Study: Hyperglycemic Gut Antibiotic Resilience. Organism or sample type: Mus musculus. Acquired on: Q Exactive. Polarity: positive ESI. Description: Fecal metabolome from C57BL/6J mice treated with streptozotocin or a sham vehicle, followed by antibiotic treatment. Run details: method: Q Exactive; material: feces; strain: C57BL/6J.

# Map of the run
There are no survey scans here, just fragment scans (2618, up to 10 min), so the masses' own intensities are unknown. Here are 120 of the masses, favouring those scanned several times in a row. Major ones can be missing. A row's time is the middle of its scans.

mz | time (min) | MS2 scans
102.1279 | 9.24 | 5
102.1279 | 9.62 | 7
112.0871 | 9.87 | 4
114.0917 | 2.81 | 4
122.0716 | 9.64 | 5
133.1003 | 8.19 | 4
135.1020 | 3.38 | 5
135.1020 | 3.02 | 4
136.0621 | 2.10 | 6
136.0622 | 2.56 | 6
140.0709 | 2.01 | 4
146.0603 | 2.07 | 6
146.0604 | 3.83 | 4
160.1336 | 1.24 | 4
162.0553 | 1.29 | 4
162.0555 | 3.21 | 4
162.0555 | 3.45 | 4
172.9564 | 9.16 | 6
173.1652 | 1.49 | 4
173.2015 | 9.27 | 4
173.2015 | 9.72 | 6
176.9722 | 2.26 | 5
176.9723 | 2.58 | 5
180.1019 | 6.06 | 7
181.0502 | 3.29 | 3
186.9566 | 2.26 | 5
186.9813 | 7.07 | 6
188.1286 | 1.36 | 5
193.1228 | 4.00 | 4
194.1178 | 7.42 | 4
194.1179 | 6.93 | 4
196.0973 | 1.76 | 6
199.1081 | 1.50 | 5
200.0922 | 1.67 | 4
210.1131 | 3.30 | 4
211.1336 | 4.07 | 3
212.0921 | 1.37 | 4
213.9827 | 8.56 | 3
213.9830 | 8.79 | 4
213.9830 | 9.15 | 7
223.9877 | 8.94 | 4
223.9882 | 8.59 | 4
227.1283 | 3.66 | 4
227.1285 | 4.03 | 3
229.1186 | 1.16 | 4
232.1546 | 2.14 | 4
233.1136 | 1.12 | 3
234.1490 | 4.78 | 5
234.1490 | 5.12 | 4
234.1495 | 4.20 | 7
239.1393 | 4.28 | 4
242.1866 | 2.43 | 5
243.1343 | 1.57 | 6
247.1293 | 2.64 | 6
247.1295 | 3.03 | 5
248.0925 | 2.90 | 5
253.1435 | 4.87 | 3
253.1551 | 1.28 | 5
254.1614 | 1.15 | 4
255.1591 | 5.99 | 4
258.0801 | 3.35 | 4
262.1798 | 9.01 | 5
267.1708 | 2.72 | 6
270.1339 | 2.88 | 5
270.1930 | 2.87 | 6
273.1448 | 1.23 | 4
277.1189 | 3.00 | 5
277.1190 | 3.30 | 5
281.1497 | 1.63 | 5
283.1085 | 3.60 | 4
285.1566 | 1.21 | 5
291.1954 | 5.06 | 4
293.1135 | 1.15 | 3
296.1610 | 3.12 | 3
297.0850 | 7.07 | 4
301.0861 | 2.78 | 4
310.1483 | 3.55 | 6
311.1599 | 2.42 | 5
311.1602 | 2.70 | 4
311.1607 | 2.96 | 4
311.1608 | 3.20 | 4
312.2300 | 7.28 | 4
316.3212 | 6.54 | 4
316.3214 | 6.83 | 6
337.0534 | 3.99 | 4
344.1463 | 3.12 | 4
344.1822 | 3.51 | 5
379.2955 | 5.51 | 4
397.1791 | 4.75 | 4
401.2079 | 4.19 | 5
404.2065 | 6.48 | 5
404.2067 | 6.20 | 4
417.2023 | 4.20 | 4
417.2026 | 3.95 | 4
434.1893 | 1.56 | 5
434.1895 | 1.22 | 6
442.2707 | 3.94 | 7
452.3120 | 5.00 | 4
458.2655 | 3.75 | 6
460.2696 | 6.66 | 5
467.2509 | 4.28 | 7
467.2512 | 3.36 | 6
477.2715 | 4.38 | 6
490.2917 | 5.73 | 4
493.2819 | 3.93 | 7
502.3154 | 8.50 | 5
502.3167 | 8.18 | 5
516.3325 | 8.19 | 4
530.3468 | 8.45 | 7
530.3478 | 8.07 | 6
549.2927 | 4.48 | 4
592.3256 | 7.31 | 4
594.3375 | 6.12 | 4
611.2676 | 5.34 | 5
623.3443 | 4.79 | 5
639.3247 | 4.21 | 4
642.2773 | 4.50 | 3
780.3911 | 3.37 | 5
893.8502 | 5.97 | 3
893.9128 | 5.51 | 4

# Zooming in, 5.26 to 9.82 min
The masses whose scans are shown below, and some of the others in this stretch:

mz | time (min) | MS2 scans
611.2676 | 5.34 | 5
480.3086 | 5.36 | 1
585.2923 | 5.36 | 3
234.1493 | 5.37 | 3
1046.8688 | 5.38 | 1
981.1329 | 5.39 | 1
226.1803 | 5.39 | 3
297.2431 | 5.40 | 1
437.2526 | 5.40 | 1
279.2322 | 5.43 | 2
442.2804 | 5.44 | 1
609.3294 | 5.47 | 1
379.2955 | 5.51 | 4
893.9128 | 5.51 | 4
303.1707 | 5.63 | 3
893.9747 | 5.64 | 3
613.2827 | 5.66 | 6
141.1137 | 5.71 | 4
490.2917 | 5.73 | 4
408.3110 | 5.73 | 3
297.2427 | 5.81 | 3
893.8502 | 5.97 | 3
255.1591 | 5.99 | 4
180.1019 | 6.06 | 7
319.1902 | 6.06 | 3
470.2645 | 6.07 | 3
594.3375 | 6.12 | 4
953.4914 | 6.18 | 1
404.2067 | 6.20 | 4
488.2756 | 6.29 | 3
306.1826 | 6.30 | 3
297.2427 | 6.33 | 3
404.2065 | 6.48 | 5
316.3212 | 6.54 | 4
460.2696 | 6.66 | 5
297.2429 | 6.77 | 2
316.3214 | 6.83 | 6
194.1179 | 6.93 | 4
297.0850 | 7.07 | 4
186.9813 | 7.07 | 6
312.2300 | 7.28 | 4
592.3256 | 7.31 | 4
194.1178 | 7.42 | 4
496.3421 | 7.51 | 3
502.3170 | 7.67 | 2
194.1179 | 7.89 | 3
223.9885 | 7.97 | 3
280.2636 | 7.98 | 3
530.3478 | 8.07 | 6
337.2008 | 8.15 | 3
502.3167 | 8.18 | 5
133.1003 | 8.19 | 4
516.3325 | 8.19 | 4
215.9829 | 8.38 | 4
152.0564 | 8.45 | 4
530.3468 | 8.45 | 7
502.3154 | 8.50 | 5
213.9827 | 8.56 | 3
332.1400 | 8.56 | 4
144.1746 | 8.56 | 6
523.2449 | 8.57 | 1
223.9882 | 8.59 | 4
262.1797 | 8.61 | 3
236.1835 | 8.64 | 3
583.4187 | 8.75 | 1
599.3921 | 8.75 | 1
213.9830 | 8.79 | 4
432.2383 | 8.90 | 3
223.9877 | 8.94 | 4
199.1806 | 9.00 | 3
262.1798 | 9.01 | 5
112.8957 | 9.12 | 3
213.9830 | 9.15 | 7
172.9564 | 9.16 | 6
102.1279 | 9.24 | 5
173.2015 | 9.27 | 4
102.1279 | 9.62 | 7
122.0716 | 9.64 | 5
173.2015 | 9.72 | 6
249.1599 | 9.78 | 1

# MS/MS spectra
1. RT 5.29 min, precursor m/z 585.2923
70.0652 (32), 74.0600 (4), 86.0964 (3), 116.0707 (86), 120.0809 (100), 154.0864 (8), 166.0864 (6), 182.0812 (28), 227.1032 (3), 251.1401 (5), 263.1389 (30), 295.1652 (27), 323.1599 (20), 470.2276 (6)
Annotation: Likely formula C30H40N4O8 ([M+H]+, ion C30H41N4O8+). Class: Carboxylic acids and derivatives.
Assigned peaks: 70.0652 C4H8N+ | 116.0707 C5H10NO2+ | 120.0809 C8H10N+ | 154.0864 C8H12NO2+ | 166.0864 C9H12NO2+ | 182.0812 C9H12NO3+ | 263.1389 C14H19N2O3+ | 295.1652 C15H23N2O4+ | 323.1599 C16H23N2O5+ | 470.2276 C25H32N3O6+

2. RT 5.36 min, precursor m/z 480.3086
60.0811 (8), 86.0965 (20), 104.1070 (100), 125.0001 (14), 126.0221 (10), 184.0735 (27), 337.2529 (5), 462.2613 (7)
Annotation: Probably LPC 15:1, C23H46NO7P, as [M+H]+.
Assigned peaks: 60.0811 C3H10N+ | 86.0965 C5H12N+ | 104.1070 C5H14NO+ | 125.0001 C2H6O4P+ | 184.0735 C5H15NO4P+

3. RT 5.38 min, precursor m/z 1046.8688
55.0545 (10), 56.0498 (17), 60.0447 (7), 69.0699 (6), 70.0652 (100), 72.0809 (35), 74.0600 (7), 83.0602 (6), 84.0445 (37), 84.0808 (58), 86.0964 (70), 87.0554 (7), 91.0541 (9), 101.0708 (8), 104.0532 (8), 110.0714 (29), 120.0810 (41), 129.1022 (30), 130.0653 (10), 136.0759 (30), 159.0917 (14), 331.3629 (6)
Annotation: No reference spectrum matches. No formula scored well. Fragments with one fitting formula: 159.0917 C10H11N2+, 136.0759 C8H10NO+, 130.0653 C9H8N+, 129.1022 C6H13N2O+, 120.0810 C8H10N+, 110.0714 C5H8N3+, 101.0708 C4H9N2O+, 91.0541 C7H7+, 87.0554 C3H7N2O+, 86.0964 C5H12N+, 84.0808 C5H10N+, 84.0445 C4H6NO+, 83.0602 C4H7N2+, 74.0600 C3H8NO+, 72.0809 C4H10N+, 70.0652 C4H8N+, 69.0699 C5H9+, 60.0447 C2H6NO+, 56.0498 C3H6N+, 55.0545 C4H7+. Commonly read as 136.0759 (tyrosine immonium), 120.0810 (phenylalanine immonium), 110.0714 (histidine immonium), though other structures fit.

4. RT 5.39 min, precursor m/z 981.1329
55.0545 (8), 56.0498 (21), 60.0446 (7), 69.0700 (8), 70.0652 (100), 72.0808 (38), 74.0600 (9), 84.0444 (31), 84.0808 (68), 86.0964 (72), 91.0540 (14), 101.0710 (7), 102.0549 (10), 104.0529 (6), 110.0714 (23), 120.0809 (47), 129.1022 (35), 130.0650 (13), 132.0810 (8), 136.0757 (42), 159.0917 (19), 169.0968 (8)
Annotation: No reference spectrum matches. No formula scored well. Fragments with one fitting formula: 169.0968 C8H13N2O2+, 159.0917 C10H11N2+, 136.0757 C8H10NO+, 132.0810 C9H10N+, 130.0650 C9H8N+, 129.1022 C6H13N2O+, 120.0809 C8H10N+, 110.0714 C5H8N3+, 102.0549 C4H8NO2+, 101.0710 C4H9N2O+, 91.0540 C7H7+, 86.0964 C5H12N+, 84.0808 C5H10N+, 84.0444 C4H6NO+, 74.0600 C3H8NO+, 72.0808 C4H10N+, 70.0652 C4H8N+, 69.0700 C5H9+, 60.0446 C2H6NO+, 56.0498 C3H6N+, 55.0545 C4H7+. Commonly read as 159.0917 (tryptophan immonium), 136.0757 (tyrosine immonium), 120.0809 (phenylalanine immonium), though other structures fit.

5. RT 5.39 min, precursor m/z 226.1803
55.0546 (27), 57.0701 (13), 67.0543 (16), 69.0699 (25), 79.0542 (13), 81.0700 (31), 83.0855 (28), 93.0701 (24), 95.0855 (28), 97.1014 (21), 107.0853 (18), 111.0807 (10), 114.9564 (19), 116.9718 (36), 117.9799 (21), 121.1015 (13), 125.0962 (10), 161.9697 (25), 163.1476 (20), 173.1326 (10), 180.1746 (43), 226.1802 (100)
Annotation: Composition C13H24NO2+; not identified further.
Assigned peaks: 55.0546 C4H7+ | 57.0701 C4H9+ | 67.0543 C5H7+ | 69.0699 C5H9+ | 79.0542 C6H7+ | 81.0700 C6H9+ | 83.0855 C6H11+ | 93.0701 C7H9+ | 95.0855 C7H11+ | 97.1014 C7H13+ | 107.0853 C8H11+ | 111.0807 C7H11O+ | 121.1015 C9H13+ | 125.0962 C8H13O+ | 163.1476 C12H19+ | 173.1326 C13H17+ | 180.1746 C12H22N+ | 226.1802 C13H24NO2+ precursor

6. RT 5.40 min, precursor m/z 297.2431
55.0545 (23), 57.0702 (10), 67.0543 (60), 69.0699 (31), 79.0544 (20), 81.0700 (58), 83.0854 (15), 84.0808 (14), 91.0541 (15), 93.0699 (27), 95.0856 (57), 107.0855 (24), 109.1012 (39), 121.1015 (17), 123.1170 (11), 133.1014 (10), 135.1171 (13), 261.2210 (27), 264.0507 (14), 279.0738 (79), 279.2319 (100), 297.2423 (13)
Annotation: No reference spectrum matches. No formula scored well. Precursor loses H2O to 279.2319, 2 H2O to 261.2210. Fragments with one fitting formula: 135.1171 C10H15+, 123.1170 C9H15+, 121.1015 C9H13+, 109.1012 C8H13+, 107.0855 C8H11+, 95.0856 C7H11+, 93.0699 C7H9+, 91.0541 C7H7+, 84.0808 C5H10N+, 83.0854 C6H11+, 81.0700 C6H9+, 79.0544 C6H7+, 69.0699 C5H9+, 67.0543 C5H7+, 57.0702 C4H9+, 55.0545 C4H7+. Commonly read as 91.0541 (benzyl or tropylium), though other structures fit.

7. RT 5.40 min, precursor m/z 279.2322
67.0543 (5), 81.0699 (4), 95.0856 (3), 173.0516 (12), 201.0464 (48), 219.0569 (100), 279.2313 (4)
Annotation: Composition C18H31O2+; not identified further. This scan alone may not settle the call.

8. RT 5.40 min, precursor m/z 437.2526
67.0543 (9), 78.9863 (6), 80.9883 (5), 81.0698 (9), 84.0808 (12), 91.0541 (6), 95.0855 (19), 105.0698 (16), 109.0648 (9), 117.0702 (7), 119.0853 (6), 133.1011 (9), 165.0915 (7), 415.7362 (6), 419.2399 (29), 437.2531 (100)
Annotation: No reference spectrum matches. No formula scored well. Fragments with one fitting formula: 165.0915 C10H13O2+, 133.1011 C10H13+, 119.0853 C9H11+, 117.0702 C9H9+, 109.0648 C7H9O+, 105.0698 C8H9+, 95.0855 C7H11+, 91.0541 C7H7+, 84.0808 C5H10N+, 81.0698 C6H9+, 67.0543 C5H7+. Commonly read as 91.0541 (benzyl or tropylium), 84.0808 (lysine or pipecolate immonium), though other structures fit.

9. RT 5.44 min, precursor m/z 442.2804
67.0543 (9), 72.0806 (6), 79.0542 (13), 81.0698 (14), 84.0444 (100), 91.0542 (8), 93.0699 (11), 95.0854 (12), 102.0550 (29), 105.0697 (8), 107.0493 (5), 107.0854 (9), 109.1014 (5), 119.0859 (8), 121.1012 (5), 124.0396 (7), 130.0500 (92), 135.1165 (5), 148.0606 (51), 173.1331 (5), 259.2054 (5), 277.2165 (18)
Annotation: Likely formula C23H39NO7 ([M+H]+, ion C23H40NO7+). Class: Carboxylic acids and derivatives.
Assigned peaks: 67.0543 C5H7+ | 72.0806 C4H10N+ | 79.0542 C6H7+ | 81.0698 C6H9+ | 84.0444 C4H6NO+ | 91.0542 C7H7+ | 93.0699 C7H9+ | 95.0854 C7H11+ | 102.0550 C4H8NO2+ | 105.0697 C8H9+ | 107.0493 C7H7O+ | 107.0854 C8H11+ | 109.1014 C8H13+ | 119.0859 C9H11+ | 121.1012 C9H13+ | 124.0396 C6H6NO2+ | 130.0500 C5H8NO3+ | 135.1165 C10H15+ | 148.0606 C5H10NO4+ | 173.1331 C13H17+ | 259.2054 C18H27O+ | 277.2165 C18H29O2+

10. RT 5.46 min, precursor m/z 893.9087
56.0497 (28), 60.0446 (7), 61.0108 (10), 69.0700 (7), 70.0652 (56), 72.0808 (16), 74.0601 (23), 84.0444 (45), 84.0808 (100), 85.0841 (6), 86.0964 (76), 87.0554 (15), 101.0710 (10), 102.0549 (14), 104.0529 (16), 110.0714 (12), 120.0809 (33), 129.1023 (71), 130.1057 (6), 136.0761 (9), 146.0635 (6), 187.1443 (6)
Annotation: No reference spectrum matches. No formula scored well. Fragments with one fitting formula: 136.0761 C8H10NO+, 129.1023 C6H13N2O+, 120.0809 C8H10N+, 110.0714 C5H8N3+, 102.0549 C4H8NO2+, 101.0710 C4H9N2O+, 87.0554 C3H7N2O+, 86.0964 C5H12N+, 84.0808 C5H10N+, 84.0444 C4H6NO+, 74.0601 C3H8NO+, 72.0808 C4H10N+, 70.0652 C4H8N+, 69.0700 C5H9+, 60.0446 C2H6NO+, 56.0497 C3H6N+. Commonly read as 120.0809 (phenylalanine immonium), 86.0964 (leucine or isoleucine immonium), 84.0808 (lysine or pipecolate immonium), though other structures fit.

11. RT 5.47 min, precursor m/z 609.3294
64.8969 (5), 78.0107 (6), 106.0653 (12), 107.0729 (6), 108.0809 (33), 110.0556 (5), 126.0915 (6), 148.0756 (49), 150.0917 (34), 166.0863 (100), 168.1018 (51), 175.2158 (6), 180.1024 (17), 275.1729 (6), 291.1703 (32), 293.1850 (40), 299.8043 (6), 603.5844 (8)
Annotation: Likely formula C33H44N4O7 ([M+H]+, ion C33H45N4O7+). Class: Tetrapyrroles and derivatives.
Assigned peaks: 106.0653 C7H8N+ | 108.0809 C7H10N+ | 126.0915 C7H12NO+ | 148.0756 C9H10NO+ | 150.0917 C9H12NO+ | 166.0863 C9H12NO2+ | 168.1018 C9H14NO2+ | 180.1024 C10H14NO2+ | 291.1703 C16H23N2O3+
Structure candidates for C33H44N4O7 [M+H]+, most likely first: CCC1=C(C)C(Cc2[nH]c(Cc3[nH]c(CC4NC(=O)C(C)=C4CCO)c(C)c3CCC(=O)O)c(CCC(=O)O)c2C)NC1=O, p=10% | none of these, p=90%

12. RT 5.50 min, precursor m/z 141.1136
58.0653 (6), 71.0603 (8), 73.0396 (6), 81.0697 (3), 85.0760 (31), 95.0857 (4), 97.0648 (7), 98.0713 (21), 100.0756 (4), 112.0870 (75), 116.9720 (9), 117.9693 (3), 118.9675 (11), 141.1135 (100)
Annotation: [M+H]+ of C6H12N4, probably Methenamine, C1N2CN3CN1CN(C2)C3. Class: Diazinanes.
Assigned peaks: 58.0653 C3H8N+ | 71.0603 C3H7N2+ | 85.0760 C4H9N2+ | 98.0713 C4H8N3+ | 112.0870 C5H10N3+ | 141.1135 C6H13N4+ precursor
Structure candidates for C6H12N4 [M+H]+, most likely first: Methenamine, C1N2CN3CN1CN(C2)C3, p=87% | none of these, p=13%

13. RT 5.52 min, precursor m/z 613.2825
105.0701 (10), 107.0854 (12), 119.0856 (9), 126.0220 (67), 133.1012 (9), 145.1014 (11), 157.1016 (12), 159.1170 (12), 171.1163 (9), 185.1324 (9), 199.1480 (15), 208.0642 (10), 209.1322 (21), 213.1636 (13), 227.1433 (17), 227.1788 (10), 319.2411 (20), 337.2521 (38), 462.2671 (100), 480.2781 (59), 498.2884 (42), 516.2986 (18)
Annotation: Composition C26H49N2O10S2+; not identified further. Class: Steroids and steroid derivatives.
Assigned peaks: 105.0701 C8H9+ | 107.0854 C8H11+ | 119.0856 C9H11+ | 126.0220 C2H8NO3S+ | 133.1012 C10H13+ | 145.1014 C11H13+ | 157.1016 C12H13+ | 159.1170 C12H15+ | 171.1163 C13H15+ | 185.1324 C14H17+ | 199.1480 C15H19+ | 208.0642 C7H14NO4S+ | 213.1636 C16H21+ | 227.1433 C16H19O+ | 227.1788 C17H23+ | 516.2986 C26H46NO7S+

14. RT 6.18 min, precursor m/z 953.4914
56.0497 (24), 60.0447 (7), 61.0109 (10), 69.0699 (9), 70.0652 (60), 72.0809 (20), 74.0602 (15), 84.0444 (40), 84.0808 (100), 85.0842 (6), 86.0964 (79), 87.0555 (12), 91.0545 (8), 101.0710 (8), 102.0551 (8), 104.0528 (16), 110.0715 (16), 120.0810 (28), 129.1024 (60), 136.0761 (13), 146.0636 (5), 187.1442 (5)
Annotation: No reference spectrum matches. No formula scored well. Fragments with one fitting formula: 136.0761 C8H10NO+, 129.1024 C6H13N2O+, 120.0810 C8H10N+, 110.0715 C5H8N3+, 102.0551 C4H8NO2+, 101.0710 C4H9N2O+, 91.0545 C7H7+, 87.0555 C3H7N2O+, 86.0964 C5H12N+, 84.0808 C5H10N+, 84.0444 C4H6NO+, 74.0602 C3H8NO+, 72.0809 C4H10N+, 70.0652 C4H8N+, 69.0699 C5H9+, 60.0447 C2H6NO+, 56.0497 C3H6N+. Commonly read as 120.0810 (phenylalanine immonium), 110.0715 (histidine immonium), 86.0964 (leucine or isoleucine immonium), though other structures fit.

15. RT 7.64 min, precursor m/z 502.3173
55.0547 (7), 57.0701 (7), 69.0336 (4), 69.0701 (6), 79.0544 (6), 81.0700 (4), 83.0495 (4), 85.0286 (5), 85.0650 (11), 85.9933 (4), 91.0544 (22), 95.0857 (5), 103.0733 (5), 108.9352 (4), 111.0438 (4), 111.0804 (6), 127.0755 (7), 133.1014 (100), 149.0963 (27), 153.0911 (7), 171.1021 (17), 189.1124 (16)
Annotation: Composition C29H44NO6+; not identified further. Class: Benzene and substituted derivatives.
Assigned peaks: 55.0547 C4H7+ | 57.0701 C4H9+ | 69.0336 C4H5O+ | 69.0701 C5H9+ | 79.0544 C6H7+ | 81.0700 C6H9+ | 83.0495 C5H7O+ | 85.0286 C4H5O2+ | 85.0650 C5H9O+ | 91.0544 C7H7+ | 95.0857 C7H11+ | 111.0438 C6H7O2+ | 111.0804 C7H11O+ | 127.0755 C7H11O2+ | 133.1014 C10H13+ | 149.0963 C10H13O+ | 153.0911 C9H13O2+ | 171.1021 C9H15O3+ | 189.1124 C9H17O4+

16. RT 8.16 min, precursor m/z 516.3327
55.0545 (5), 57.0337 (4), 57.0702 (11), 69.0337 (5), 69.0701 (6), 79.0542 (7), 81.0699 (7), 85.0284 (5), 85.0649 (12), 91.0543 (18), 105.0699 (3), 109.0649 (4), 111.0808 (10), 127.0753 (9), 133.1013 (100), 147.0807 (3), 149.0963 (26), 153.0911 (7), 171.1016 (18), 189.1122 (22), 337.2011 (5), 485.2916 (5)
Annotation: Tentative composition C30H46NO6+.
Assigned peaks: 55.0545 C4H7+ | 57.0702 C4H9+ | 69.0337 C4H5O+ | 69.0701 C5H9+ | 79.0542 C6H7+ | 81.0699 C6H9+ | 85.0284 C4H5O2+ | 85.0649 C5H9O+ | 91.0543 C7H7+ | 109.0649 C7H9O+ | 111.0808 C7H11O+ | 127.0753 C7H11O2+ | 133.1013 C10H13+ | 149.0963 C10H13O+ | 153.0911 C9H13O2+ | 171.1016 C9H15O3+ | 189.1122 C9H17O4+ | 337.2011 C19H29O5+ | 485.2916 C29H41O6+

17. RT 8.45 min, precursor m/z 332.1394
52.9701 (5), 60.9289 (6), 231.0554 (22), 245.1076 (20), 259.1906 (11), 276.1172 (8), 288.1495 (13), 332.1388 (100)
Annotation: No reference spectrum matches. Ranked ion formulas (unconfirmed): C20H18N3O2+, score 0.42. Precursor loses CO2 to 288.1495.

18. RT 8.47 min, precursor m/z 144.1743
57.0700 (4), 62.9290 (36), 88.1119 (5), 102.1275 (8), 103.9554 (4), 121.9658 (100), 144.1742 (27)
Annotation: Tentative composition C9H22N+. Some main peaks are unassigned, so the spectrum may be mixed.

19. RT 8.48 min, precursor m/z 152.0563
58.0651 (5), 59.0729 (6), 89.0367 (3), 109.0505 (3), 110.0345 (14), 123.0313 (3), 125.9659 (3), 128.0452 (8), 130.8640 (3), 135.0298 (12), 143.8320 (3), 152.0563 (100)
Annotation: Composition C5H6N5O+; not identified further.

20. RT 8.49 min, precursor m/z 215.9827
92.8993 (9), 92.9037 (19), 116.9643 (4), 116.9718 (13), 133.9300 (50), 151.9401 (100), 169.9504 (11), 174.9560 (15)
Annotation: Reads as inorganic or metal-containing ion.

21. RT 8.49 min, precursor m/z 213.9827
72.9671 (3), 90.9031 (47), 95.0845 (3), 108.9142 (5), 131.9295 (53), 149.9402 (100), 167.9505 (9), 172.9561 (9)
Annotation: Reads as inorganic or metal-containing ion.

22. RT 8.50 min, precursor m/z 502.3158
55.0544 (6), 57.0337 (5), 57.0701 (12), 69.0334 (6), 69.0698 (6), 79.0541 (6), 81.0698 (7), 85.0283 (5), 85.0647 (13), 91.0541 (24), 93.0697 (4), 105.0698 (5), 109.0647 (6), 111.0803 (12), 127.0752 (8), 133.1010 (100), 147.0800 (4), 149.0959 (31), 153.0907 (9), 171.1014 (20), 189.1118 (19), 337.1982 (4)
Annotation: [M+NH4]+ of C29H40O6, probably CCCc1ccc(C2OC(C(O)CO)C3OC(c4ccc(CCC)cc4)OC(CCC)C3O2)cc1. Class: Benzene and substituted derivatives.
Assigned peaks: 55.0544 C4H7+ | 57.0337 C3H5O+ | 57.0701 C4H9+ | 69.0334 C4H5O+ | 69.0698 C5H9+ | 79.0541 C6H7+ | 81.0698 C6H9+ | 85.0283 C4H5O2+ | 85.0647 C5H9O+ | 91.0541 C7H7+ benzyl/tropylium | 93.0697 C7H9+ | 105.0698 C8H9+ | 109.0647 C7H9O+ | 111.0803 C7H11O+ | 127.0752 C7H11O2+ | 133.1010 C10H13+ | 149.0959 C10H13O+ | 153.0907 C9H13O2+ | 171.1014 C9H15O3+ | 189.1118 C9H17O4+
Structure candidates for C29H40O6 [M+NH4]+, most likely first: CCCc1ccc(C2OC(C(O)CO)C3OC(c4ccc(CCC)cc4)OC(CCC)C3O2)cc1, p=80% | none of these, p=20%

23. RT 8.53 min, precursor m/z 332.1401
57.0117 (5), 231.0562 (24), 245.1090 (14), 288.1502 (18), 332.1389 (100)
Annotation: Tentative composition C17H19FN3O3+.
Assigned peaks: 231.0562 C12H8FN2O2+ | 245.1090 C14H14FN2O+ | 288.1502 C16H19FN3O+ | 332.1389 C17H19FN3O3+ precursor

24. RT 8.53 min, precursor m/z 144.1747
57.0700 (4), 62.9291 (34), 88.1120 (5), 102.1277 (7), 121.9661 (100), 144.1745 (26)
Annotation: Tentative composition C9H22N+. Some main peaks are unassigned, so the spectrum may be mixed.

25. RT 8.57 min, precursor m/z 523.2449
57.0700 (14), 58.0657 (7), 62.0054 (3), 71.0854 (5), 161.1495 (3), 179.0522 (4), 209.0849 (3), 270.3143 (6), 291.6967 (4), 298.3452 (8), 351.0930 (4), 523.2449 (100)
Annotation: Elutes with scan 22, and the two masses fit one molecule, C29H40O6, as [M+NH4]+ there and [M+K]+ here. Going by this scan only: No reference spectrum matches. No formula scored well. Fragments with one fitting formula: 71.0854 C5H11+, 58.0657 C3H8N+, 57.0700 C4H9+.

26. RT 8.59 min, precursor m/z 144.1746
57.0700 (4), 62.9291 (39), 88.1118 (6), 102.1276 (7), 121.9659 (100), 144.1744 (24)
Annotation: Tentative composition C9H22N+. Some main peaks are unassigned, so the spectrum may be mixed.

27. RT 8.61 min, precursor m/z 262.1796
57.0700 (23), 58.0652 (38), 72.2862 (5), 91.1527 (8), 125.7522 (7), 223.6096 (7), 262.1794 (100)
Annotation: Composition C16H24NO2+; not identified further. This scan alone may not settle the call.
Assigned peaks: 57.0700 C4H9+ | 58.0652 C3H8N+ | 262.1794 C16H24NO2+ precursor

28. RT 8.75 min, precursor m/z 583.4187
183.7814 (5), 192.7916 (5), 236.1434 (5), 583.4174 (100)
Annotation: Composition C31H60NaO8+; not identified further. Another ion of the same compound would help confirm this.

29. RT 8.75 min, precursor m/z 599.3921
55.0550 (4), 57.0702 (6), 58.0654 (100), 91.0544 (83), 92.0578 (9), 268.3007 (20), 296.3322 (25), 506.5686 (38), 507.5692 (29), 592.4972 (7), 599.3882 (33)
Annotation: Tentative composition C31H60KO8+. Another ion of the same compound would help confirm this.

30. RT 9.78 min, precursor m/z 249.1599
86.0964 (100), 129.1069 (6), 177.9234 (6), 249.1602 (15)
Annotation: Tentative composition C14H21N2O2+.
Assigned peaks: 86.0964 C5H12N+ | 249.1602 C14H21N2O2+ precursor

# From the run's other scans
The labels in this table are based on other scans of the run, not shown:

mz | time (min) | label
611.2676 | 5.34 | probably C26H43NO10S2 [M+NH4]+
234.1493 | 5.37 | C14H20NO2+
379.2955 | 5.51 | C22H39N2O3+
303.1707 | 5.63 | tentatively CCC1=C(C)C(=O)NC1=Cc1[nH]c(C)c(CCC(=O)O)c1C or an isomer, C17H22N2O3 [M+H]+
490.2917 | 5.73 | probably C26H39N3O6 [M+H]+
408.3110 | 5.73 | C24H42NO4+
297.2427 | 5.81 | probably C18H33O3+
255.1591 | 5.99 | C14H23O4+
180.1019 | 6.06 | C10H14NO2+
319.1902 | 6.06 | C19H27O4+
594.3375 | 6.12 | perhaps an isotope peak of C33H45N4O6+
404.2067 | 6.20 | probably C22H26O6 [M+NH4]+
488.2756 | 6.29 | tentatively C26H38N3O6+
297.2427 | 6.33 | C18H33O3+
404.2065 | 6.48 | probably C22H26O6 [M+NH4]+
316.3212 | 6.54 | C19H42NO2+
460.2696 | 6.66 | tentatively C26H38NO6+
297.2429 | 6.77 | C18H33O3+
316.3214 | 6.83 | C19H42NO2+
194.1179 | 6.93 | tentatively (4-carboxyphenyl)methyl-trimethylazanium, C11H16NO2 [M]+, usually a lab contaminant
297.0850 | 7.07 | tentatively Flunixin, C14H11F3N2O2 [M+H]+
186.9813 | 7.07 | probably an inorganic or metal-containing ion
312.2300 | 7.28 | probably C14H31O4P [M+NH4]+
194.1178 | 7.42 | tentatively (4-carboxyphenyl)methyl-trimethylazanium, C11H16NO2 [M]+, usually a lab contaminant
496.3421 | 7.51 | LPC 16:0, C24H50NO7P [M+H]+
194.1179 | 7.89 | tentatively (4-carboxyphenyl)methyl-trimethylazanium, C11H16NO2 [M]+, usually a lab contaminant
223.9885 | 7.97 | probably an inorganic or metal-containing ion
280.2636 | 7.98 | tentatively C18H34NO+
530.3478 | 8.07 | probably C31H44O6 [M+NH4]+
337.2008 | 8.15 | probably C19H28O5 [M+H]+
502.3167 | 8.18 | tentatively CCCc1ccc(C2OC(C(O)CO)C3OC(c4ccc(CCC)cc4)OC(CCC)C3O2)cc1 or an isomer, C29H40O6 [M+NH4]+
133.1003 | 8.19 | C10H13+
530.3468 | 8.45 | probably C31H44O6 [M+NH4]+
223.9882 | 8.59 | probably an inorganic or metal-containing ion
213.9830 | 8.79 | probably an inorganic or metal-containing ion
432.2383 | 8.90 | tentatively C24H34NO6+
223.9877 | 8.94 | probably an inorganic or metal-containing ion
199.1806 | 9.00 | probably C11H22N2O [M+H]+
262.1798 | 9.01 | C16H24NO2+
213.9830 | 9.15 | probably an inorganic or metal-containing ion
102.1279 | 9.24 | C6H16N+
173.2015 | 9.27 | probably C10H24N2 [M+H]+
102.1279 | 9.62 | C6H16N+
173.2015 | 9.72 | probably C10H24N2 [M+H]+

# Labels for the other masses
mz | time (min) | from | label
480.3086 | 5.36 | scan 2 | likely LPC 15:1, C23H46NO7P [M+H]+
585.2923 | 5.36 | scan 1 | probably C30H40N4O8 [M+H]+
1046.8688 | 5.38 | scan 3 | unlabelled
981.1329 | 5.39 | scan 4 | unlabelled
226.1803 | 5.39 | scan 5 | C13H24NO2+
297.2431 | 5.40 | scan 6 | unlabelled
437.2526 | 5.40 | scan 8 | unlabelled
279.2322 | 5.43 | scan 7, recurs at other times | probably C18H31O2+ (perhaps background, or a peak's tail)
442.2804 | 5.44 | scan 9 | probably C23H39NO7 [M+H]+
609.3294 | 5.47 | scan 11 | probably C33H44N4O7 [M+H]+
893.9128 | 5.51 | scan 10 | unlabelled
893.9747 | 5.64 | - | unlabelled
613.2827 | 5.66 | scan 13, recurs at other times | C26H49N2O10S2+ (perhaps background, or a peak's tail)
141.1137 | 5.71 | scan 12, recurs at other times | likely Methenamine, C6H12N4 [M+H]+, usually a lab contaminant (perhaps background, or a peak's tail)
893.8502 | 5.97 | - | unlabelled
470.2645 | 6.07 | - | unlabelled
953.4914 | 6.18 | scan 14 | unlabelled
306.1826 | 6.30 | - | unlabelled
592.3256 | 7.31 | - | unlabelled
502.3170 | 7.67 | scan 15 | C29H44NO6+
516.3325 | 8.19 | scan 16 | tentatively C30H46NO6+
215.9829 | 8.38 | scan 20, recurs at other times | probably an inorganic or metal-containing ion (perhaps background, or a peak's tail)
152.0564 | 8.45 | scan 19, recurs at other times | probably C5H6N5O+ (perhaps background, or a peak's tail)
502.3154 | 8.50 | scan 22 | likely CCCc1ccc(C2OC(C(O)CO)C3OC(c4ccc(CCC)cc4)OC(CCC)C3O2)cc1, C29H40O6 [M+NH4]+
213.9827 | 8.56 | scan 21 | probably an inorganic or metal-containing ion
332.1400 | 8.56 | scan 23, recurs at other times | tentatively C17H19FN3O3+ (perhaps background, or a peak's tail)
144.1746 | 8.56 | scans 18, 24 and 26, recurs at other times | tentatively C9H22N+ (the spectrum may be mixed) (perhaps background, or a peak's tail)
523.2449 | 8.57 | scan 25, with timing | probably [M+K]+ of the molecule that gives 502.3154 (C29H40O6)
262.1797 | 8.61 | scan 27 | probably C16H24NO2+
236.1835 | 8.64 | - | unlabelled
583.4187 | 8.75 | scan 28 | probably C31H60NaO8+
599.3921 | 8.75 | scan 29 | tentatively C31H60KO8+
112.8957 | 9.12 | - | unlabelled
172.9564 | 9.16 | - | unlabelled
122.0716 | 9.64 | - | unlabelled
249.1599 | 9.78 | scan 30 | tentatively C14H21N2O2+

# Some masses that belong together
- At 8.50 min, 2 masses probably come from one molecule, likely CCCc1ccc(C2OC(C(O)CO)C3OC(c4ccc(CCC)cc4)OC(CCC)C3O2)cc1 (C29H40O6): 502.3154 [M+NH4]+ and 523.2449 [M+K]+.